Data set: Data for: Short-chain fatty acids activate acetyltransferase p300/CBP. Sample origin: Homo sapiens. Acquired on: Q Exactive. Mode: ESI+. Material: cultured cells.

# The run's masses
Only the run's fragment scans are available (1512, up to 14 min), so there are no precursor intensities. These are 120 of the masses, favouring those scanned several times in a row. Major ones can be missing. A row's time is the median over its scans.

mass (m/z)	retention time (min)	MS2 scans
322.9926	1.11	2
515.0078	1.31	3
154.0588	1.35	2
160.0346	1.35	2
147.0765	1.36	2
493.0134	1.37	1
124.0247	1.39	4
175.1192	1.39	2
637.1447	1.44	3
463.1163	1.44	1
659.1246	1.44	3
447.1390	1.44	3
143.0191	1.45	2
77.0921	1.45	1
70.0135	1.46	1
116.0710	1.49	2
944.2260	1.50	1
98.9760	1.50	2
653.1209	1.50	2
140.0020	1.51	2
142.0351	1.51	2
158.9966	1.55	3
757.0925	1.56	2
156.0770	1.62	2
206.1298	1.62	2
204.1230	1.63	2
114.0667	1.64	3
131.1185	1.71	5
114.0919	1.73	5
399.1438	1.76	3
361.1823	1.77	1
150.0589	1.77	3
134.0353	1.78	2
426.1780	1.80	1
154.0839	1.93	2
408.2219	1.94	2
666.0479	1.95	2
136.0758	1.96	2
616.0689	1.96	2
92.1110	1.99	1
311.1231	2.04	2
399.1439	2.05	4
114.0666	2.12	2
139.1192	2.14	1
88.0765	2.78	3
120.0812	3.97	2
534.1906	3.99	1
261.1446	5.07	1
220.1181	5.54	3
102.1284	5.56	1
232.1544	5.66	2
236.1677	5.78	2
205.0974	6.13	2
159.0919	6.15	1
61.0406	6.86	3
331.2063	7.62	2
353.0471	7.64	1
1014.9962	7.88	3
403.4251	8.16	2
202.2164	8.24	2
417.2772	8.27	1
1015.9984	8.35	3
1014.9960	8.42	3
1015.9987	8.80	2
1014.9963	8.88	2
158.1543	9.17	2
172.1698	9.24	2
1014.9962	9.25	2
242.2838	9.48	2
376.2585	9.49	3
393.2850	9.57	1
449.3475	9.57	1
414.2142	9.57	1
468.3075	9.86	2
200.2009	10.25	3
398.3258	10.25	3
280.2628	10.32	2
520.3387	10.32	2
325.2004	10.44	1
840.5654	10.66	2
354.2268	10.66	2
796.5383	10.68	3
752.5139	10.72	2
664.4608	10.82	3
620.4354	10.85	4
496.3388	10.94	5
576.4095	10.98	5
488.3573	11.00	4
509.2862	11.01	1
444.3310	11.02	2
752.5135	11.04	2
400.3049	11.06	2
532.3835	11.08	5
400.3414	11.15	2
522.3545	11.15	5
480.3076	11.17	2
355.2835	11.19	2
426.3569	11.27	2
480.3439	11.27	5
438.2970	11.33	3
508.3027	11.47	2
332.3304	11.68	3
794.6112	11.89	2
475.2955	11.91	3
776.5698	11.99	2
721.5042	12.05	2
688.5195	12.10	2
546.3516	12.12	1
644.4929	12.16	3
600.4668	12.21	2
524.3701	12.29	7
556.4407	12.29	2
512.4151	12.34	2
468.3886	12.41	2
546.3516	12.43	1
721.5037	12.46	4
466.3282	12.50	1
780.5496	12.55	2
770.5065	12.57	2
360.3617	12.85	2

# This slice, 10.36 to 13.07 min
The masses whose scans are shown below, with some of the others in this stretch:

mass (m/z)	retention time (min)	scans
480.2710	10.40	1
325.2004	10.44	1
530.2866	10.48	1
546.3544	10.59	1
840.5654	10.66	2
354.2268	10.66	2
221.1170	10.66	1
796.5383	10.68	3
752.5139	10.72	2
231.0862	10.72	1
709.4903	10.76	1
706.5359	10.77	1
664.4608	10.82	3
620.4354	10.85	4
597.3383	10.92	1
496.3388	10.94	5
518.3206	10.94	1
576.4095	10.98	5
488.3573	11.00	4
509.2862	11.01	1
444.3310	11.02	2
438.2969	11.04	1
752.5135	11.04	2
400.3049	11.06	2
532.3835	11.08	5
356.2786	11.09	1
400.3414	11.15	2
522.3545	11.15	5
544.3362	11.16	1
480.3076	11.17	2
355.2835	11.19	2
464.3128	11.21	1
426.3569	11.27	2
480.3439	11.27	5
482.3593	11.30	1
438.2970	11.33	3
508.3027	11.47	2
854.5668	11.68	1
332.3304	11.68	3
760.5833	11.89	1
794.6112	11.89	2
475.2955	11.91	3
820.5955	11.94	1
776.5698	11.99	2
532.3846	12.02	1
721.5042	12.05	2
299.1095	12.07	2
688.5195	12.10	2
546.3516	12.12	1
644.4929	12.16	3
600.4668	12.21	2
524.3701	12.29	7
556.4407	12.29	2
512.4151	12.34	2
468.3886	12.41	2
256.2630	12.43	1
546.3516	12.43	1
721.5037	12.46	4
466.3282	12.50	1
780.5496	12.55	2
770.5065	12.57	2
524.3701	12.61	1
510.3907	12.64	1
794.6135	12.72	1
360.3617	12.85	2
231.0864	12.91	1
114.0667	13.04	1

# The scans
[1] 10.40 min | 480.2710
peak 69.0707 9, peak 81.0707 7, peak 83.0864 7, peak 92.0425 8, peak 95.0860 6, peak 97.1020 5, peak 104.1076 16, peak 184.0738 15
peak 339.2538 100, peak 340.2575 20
Best ion formula, uncertain: C22H43NO8P+.
Annotated peaks: 339.2538 C20H35O4+ (C2H8NO4P lost); 184.0738 C5H15NO4P+; 104.1076 C5H14NO+; 97.1020 C7H13+; 95.0860 C7H11+; 83.0864 C6H11+; 81.0707 C6H9+; 69.0707 C5H9+

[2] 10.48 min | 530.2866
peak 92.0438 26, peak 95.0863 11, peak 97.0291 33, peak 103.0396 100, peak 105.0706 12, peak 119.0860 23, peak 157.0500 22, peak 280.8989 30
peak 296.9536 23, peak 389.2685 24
Best ion formula, uncertain: C26H45NO8P+. This scan alone may not settle the call.
Annotated peaks: 389.2685 C24H37O4+ (C2H8NO4P lost); 157.0500 C7H9O4+; 119.0860 C9H11+; 105.0706 C8H9+; 103.0396 C4H7O3+; 97.0291 C5H5O2+; 95.0863 C7H11+

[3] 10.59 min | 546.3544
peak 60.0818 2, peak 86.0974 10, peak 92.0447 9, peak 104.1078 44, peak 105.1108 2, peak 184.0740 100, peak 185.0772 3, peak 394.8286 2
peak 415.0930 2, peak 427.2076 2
[M+H]+ of LPC 20:3, C28H52NO7P (rule-based lipid annotation).
Annotated peaks: 184.0740 C5H15NO4P+; 104.1078 C5H14NO+; 86.0974 C5H12N+

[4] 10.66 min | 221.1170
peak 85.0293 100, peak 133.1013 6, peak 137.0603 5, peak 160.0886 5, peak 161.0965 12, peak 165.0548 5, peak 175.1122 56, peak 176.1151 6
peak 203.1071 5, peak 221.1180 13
The ion is C13H17O3+.
Annotated peaks: 221.1180 C13H17O3+ precursor; 203.1071 C13H15O2+ (H2O lost); 175.1122 C12H15O+ (CH2O2 lost); 165.0548 C9H9O3+ (C4H8 lost); 161.0965 C11H13O+ (C2H4O2 lost); 137.0603 C8H9O2+ (C5H8O lost); 133.1013 C10H13+ (C3H4O3 lost); 85.0293 C4H5O2+ (C9H12O lost)

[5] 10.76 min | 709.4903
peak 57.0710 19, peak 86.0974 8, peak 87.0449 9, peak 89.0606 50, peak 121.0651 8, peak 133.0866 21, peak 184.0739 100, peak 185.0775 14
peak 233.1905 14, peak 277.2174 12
By mass alone: 89.0606 C4H9O2+, 87.0449 C4H7O2+, 86.0974 C5H12N+, 57.0710 C4H9+. Possible markers: 89.0606 (polyethylene glycol unit). Formula: undetermined. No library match.

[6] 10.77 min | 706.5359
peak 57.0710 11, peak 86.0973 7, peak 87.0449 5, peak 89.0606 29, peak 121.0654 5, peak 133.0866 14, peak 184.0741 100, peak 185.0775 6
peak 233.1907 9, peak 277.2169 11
Lipid: PC 30:0 (C38H76NO8P, [M+H]+).
Annotated peaks: 277.2169 C18H29O2+; 233.1907 C16H25O+; 184.0741 C5H15NO4P+; 121.0654 C8H9O+; 87.0449 C4H7O2+; 86.0973 C5H12N+; 57.0710 C4H9+

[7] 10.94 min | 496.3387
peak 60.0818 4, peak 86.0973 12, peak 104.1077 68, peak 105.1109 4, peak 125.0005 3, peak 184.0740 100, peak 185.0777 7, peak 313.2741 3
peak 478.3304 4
[M+H]+ of LPC 16:0, C24H50NO7P (rule-based lipid annotation).
Annotated peaks: 478.3304 C24H49NO6P+ (H2O lost); 184.0740 C5H15NO4P+; 104.1077 C5H14NO+; 86.0973 C5H12N+

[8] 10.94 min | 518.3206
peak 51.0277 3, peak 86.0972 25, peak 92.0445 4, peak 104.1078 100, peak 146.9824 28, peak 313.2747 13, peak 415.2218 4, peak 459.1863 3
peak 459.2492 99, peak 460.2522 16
Appears at about the same time as scan 7, and the two masses fit one molecule, C24H50NO7P, as [M+H]+ there and [M+Na]+ here. C24H50NO7P, seen as [M+Na]+: LPC 16:0. The spectrum gives chain length, not branching or attachment site.
Annotated peaks: 459.2492 C21H41NaO7P+ (C3H9N lost); 415.2218 C19H37NaO6P+ (C5H13NO lost); 313.2747 C19H37O3+; 146.9824 C2H5NaO4P+; 104.1078 C5H14NO+; 86.0972 C5H12N+

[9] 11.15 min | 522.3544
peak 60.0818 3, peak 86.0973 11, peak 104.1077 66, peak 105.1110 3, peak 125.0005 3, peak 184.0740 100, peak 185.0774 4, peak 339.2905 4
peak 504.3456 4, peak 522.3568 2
[M+H]+ of LPC 18:1, C26H52NO7P (rule-based lipid annotation).
Annotated peaks: 522.3568 C26H53NO7P+ precursor; 504.3456 C26H51NO6P+ (H2O lost); 184.0740 C5H15NO4P+; 104.1077 C5H14NO+; 86.0973 C5H12N+

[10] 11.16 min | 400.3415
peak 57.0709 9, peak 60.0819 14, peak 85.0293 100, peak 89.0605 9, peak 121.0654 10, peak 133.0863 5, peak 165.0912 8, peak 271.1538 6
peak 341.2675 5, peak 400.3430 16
The ion is C23H46NO4+.
Annotated peaks: 400.3430 C23H46NO4+ precursor; 165.0912 C10H13O2+; 121.0654 C8H9O+; 85.0293 C4H5O2+; 60.0819 C3H10N+; 57.0709 C4H9+

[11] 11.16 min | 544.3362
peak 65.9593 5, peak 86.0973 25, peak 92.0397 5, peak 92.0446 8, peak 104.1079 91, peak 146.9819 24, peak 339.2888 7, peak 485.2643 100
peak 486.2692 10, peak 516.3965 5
Comes out with scan 9, and together they fit one molecule, C26H52NO7P, as [M+H]+ there and [M+Na]+ here. Lipid LPC 18:1 (C26H52NO7P, [M+Na]+), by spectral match. The chain is known only by its carbons and double bonds.
Annotated peaks: 485.2643 C23H43NaO7P+ (C3H9N lost); 146.9819 C2H5NaO4P+; 104.1079 C5H14NO+; 86.0973 C5H12N+

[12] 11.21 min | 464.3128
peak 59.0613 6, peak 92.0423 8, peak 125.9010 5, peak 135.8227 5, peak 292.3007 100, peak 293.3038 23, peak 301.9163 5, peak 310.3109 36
C23H47NO6P+; most likely C23H46NO6P as [M+H]+. No structure assigned. Class: Glycerophospholipids. This scan alone may not settle the call.
Ranked candidates for C23H46NO6P [M+H]+: 0.11 CCCCCC=CCC=CCCCCCCCCNCCOP(=O)(O)OCC(O)CO (in silico); 0.89 none of these
Annotated peaks: 310.3109 C20H40NO+ (C3H7O5P lost); 292.3007 C20H38N+ (C3H9O6P lost)

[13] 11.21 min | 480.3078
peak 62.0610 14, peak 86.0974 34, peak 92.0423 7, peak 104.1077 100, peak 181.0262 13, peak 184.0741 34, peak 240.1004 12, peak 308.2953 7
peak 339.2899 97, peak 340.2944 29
The ion is C23H47NO7P+.
Annotated peaks: 339.2899 C21H39O3+ (C2H8NO4P lost); 308.2953 C20H38NO+ (C3H9O6P lost); 240.1004 C8H19NO5P+; 184.0741 C5H15NO4P+; 181.0262 C5H10O5P+; 104.1077 C5H14NO+; 86.0974 C5H12N+; 62.0610 C2H8NO+

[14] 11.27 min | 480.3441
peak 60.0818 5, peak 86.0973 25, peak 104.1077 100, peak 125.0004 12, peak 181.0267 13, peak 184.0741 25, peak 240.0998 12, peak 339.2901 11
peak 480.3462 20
The ion is C24H51NO6P+.
Annotated peaks: 480.3462 C24H51NO6P+ precursor; 339.2901 C21H39O3+; 240.0998 C8H19NO5P+; 184.0741 C5H15NO4P+; 181.0267 C5H10O5P+; 125.0004 C2H6O4P+; 104.1077 C5H14NO+; 86.0973 C5H12N+; 60.0818 C3H10N+

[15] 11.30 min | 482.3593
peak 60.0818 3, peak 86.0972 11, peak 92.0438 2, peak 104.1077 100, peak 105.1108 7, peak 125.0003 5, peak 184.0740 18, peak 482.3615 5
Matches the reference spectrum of LPC O-16:0: C24H52NO6P, ion [M+H]+. Branching and the place of the chain on the backbone are not determined.
Annotated peaks: 482.3615 C24H53NO6P+ precursor; 184.0740 C5H15NO4P+; 125.0003 C2H6O4P+; 104.1077 C5H14NO+; 86.0972 C5H12N+; 60.0818 C3H10N+

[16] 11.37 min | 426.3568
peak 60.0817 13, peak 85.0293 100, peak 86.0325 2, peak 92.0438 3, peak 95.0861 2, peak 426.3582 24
The ion is C25H48NO4+.
Annotated peaks: 426.3582 C25H48NO4+ precursor; 85.0293 C4H5O2+; 60.0817 C3H10N+

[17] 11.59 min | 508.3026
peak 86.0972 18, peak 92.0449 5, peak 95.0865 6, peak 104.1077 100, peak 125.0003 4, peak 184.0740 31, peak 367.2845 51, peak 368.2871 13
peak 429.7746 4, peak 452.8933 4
The ion is C24H47NO8P+. This scan alone may not settle the call.
Annotated peaks: 367.2845 C22H39O4+ (C2H8NO4P lost); 184.0740 C5H15NO4P+; 104.1077 C5H14NO+; 95.0865 C7H11+; 86.0972 C5H12N+

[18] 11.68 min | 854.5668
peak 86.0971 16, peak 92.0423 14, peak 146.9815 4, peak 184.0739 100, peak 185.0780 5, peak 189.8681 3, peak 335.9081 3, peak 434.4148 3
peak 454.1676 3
Lipid PC 42:10 (C50H80NO8P, [M+H]+); chains and positions are not fixed.
Annotated peaks: 184.0739 C5H15NO4P+; 86.0971 C5H12N+

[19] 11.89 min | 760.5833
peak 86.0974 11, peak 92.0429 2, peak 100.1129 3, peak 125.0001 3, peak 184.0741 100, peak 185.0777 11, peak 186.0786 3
Lipid: PC 34:1 (C42H82NO8P, [M+H]+). Only the total of carbons and double bonds is known.
Annotated peaks: 184.0741 C5H15NO4P+; 86.0974 C5H12N+

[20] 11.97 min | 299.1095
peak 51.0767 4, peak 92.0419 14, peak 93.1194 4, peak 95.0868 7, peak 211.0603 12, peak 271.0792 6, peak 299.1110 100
Best ion formula, uncertain: C12H20NaO7+.
Annotated peaks: 299.1110 C12H20NaO7+ precursor; 271.0792 C10H16NaO7+ (C2H4 lost); 211.0603 C10H11O5+; 95.0868 C7H11+

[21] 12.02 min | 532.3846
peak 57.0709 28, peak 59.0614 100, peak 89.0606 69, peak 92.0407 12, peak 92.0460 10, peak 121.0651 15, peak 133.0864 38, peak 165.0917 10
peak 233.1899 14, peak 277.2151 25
By mass alone: 89.0606 C4H9O2+, 59.0614 C2H7N2+, 57.0709 C4H9+. Possible markers: 89.0606 (polyethylene glycol unit). Formula: undetermined. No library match.

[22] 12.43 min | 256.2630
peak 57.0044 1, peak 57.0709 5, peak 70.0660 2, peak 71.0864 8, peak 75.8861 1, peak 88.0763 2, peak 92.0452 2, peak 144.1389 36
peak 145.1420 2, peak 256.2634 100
C16H34NO+; most likely C16H33NO as [M+H]+. No structure assigned.
Ranked candidates for C16H33NO [M+H]+: 0.09 2-ethyl-N-(2-ethylhexyl)hexanamide, CCCCC(CC)CNC(=O)C(CC)CCCC; 0.09 N-octyloctanamide, CCCCCCCCNC(=O)CCCCCCC; 0.06 CCCCCCCCNC(=O)C(CCC)CCC (in silico); 0.05 N-(6-methylheptyl)octanamide, CCCCCCCC(=O)NCCCCCC(C)C; 0.05 2-ethyl-N-octylhexanamide, CCCCCCCCNC(=O)C(CC)CCCC; 0.66 none of these
Annotated peaks: 256.2634 C16H34NO+ precursor; 144.1389 C8H18NO+ (C8H16 lost); 88.0763 C4H10NO+ (C12H24 lost); 71.0864 C5H11+ (C11H23NO lost); 70.0660 C4H8N+ (C12H26O lost); 57.0709 C4H9+ (C12H25NO lost)

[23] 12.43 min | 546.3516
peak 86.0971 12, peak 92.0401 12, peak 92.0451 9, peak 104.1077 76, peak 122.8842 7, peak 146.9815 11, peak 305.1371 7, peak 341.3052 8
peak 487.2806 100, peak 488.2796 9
[M+Na]+ of C26H54NO7P. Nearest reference: LPC 18:0; the fit is partial. Branching and the place of the chain on the backbone are not determined.
Annotated peaks: 488.2796 C22H44NNaO7P+ (C4H10 lost); 487.2806 C23H45NaO7P+ (C3H9N lost); 341.3052 C21H41O3+; 146.9815 C2H5NaO4P+; 104.1077 C5H14NO+; 86.0971 C5H12N+

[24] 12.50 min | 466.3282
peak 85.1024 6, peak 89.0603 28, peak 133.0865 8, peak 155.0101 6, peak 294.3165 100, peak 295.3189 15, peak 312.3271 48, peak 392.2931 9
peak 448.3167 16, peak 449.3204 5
C23H49NO6P+; most likely C23H48NO6P as [M+H]+. No structure assigned.
Annotated peaks: 392.2931 C20H43NO4P+ (C3H6O2 lost); 312.3271 C20H42NO+ (C3H7O5P lost); 294.3165 C20H40N+ (C3H9O6P lost); 155.0101 C3H8O5P+; 85.1024 C6H13+

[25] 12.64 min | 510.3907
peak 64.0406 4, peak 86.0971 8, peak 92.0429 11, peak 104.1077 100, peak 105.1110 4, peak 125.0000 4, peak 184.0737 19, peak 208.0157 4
LPC O-18:0, C26H56NO6P, [M+H]+ (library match).
Annotated peaks: 184.0737 C5H15NO4P+; 125.0000 C2H6O4P+; 104.1077 C5H14NO+; 86.0971 C5H12N+

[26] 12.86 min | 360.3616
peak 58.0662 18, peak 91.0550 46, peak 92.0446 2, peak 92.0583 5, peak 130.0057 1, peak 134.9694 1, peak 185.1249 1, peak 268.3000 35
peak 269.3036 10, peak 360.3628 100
[M]+ of C25H46N: Cetalkonium, CCCCCCCCCCCCCCCC[N+](C)(C)Cc1ccccc1, or an isomer much like it.
Annotated peaks: 360.3628 C25H46N+ precursor; 268.3000 C18H38N+ (C7H8 lost); 91.0550 C7H7+; 58.0662 C3H8N+

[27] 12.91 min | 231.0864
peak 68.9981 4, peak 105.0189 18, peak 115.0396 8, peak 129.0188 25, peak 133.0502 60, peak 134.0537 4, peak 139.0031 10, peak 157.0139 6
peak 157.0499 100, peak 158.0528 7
C10H15O6+; most likely C10H14O6 as [M+H]+. No structure assigned.
Ranked candidates: 0.07 5-ethoxy-3-ethoxycarbonyl-3-hydroxy-5-oxopentanoic acid, CCOC(=O)CC(O)(CC(=O)O)C(=O)OCC as [M+H-H2O]+; 0.06 CCOC(=O)CC(=O)CC(=O)C(=O)OCC as [M+H]+ (in silico); 0.05 CCOC(=O)CC(O)(CC(=O)OCC)C(=O)O as [M+H-H2O]+; 0.82 none of these
Annotated peaks: 157.0499 C7H9O4+ (C3H6O2 lost); 157.0139 C6H5O5+ (C4H10O lost); 133.0502 C5H9O4+ (C5H6O2 lost); 129.0188 C5H5O4+ (C5H10O2 lost); 115.0396 C5H7O3+ (C5H8O3 lost); 105.0189 C3H5O4+ (C7H10O2 lost); 68.9981 C3HO2+ (C7H14O4 lost)

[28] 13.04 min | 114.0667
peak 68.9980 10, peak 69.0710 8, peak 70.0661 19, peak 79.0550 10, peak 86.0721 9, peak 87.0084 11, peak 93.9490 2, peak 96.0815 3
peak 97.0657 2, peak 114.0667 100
C4H8N3O+; most likely C4H7N3O as [M+H]+. No structure assigned.

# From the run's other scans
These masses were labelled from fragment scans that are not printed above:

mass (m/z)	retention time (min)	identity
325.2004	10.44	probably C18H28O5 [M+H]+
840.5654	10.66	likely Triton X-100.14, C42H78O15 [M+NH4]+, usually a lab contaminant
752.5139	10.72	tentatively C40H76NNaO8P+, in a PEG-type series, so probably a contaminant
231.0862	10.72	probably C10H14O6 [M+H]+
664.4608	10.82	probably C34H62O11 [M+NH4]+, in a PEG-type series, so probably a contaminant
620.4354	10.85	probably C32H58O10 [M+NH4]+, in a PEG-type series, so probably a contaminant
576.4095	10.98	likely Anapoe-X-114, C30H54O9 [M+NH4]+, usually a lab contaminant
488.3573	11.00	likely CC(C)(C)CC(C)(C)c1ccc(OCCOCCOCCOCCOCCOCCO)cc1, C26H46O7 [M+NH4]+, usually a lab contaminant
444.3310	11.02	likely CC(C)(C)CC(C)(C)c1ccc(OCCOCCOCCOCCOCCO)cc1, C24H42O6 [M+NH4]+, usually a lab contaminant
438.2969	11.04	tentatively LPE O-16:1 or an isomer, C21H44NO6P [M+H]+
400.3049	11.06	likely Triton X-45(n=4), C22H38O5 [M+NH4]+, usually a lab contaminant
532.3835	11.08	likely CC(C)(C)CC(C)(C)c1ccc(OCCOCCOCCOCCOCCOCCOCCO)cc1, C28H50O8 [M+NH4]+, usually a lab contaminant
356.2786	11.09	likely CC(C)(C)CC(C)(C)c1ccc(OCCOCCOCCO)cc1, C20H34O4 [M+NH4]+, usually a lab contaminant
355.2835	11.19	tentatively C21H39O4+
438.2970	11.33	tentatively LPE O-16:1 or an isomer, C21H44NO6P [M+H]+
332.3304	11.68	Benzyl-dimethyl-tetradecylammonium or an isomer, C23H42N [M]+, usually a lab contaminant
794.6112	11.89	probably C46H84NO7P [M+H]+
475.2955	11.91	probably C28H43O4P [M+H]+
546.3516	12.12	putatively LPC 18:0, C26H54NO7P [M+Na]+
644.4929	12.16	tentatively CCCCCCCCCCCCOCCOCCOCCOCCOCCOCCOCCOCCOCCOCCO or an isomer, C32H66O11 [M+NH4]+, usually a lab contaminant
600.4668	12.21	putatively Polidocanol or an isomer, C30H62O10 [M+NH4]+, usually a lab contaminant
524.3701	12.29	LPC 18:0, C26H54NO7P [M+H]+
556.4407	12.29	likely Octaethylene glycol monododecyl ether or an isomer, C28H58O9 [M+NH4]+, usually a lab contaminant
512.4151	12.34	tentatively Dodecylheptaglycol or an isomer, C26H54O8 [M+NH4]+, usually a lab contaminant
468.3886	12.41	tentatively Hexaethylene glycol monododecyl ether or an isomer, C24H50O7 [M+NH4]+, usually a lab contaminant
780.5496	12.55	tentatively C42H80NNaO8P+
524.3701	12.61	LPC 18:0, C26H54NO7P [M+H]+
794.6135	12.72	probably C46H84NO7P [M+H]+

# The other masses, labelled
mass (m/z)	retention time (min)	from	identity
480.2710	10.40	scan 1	tentatively C22H43NO8P+
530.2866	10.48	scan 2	tentatively C26H45NO8P+
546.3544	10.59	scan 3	LPC 20:3, C28H52NO7P [M+H]+
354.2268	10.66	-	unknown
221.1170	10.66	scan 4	C13H17O3+
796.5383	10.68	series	likely an ethoxylated polymer, one of a series 44.026 Da apart in neutral mass
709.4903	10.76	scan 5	unknown
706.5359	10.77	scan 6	PC 30:0, C38H76NO8P [M+H]+
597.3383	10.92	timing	probably [M+K]+ of the molecule that gives 576.4095 (likely Anapoe-X-114), usually a lab contaminant
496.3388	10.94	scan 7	LPC 16:0, C24H50NO7P [M+H]+
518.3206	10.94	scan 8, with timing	probably [M+Na]+ of the molecule that gives 496.3388 (LPC 16:0)
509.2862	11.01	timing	probably [M+K]+ of the molecule that gives 488.3573 (C26H46O7), usually a lab contaminant
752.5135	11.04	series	likely an ethoxylated polymer, one of a series 44.026 Da apart in neutral mass
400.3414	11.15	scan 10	C23H46NO4+
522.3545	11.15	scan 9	LPC 18:1, C26H52NO7P [M+H]+
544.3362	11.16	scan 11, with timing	probably [M+Na]+ of the molecule that gives 522.3545 (LPC 18:1)
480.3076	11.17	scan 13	C23H47NO7P+
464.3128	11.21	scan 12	probably C23H46NO6P [M+H]+
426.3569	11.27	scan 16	C25H48NO4+
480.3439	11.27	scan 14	C24H51NO6P+
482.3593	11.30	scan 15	putatively LPC O-16:0, C24H52NO6P [M+H]+
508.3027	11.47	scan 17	probably C24H47NO8P+
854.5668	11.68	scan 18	PC 42:10, C50H80NO8P [M+H]+
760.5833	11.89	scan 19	PC 34:1, C42H82NO8P [M+H]+
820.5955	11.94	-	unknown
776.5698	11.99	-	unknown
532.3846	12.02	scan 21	unknown
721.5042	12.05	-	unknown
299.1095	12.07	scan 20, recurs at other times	tentatively C12H20NaO7+ (perhaps background, or a peak's tail)
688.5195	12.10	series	likely an ethoxylated polymer, one of a series 44.026 Da apart in neutral mass
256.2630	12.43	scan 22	probably C16H33NO [M+H]+
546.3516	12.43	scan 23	tentatively LPC 18:0 or an isomer, C26H54NO7P [M+Na]+
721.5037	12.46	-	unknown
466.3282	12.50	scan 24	probably C23H48NO6P [M+H]+
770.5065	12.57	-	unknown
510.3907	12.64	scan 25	putatively LPC O-18:0, C26H56NO6P [M+H]+
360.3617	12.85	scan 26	Cetalkonium or an isomer, C25H46N [M]+, usually a lab contaminant
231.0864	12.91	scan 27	probably C10H14O6 [M+H]+
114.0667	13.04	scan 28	probably C4H7N3O [M+H]+

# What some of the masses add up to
- At 10.94 min, 2 masses probably come from one molecule, LPC 16:0 (C24H50NO7P): 496.3388 [M+H]+ and 518.3206 [M+Na]+.
- At 10.98 min, 2 masses probably come from one molecule, likely Anapoe-X-114 (C30H54O9), usually a lab contaminant: 576.4095 [M+NH4]+ and 597.3383 [M+K]+.
- At 11.00 min, 2 masses probably come from one molecule, likely CC(C)(C)CC(C)(C)c1ccc(OCCOCCOCCOCCOCCOCCO)cc1 (C26H46O7), usually a lab contaminant: 488.3573 [M+NH4]+ and 509.2862 [M+K]+.
- At 11.15 min, 2 masses probably come from one molecule, LPC 18:1 (C26H52NO7P): 522.3545 [M+H]+ and 544.3362 [M+Na]+.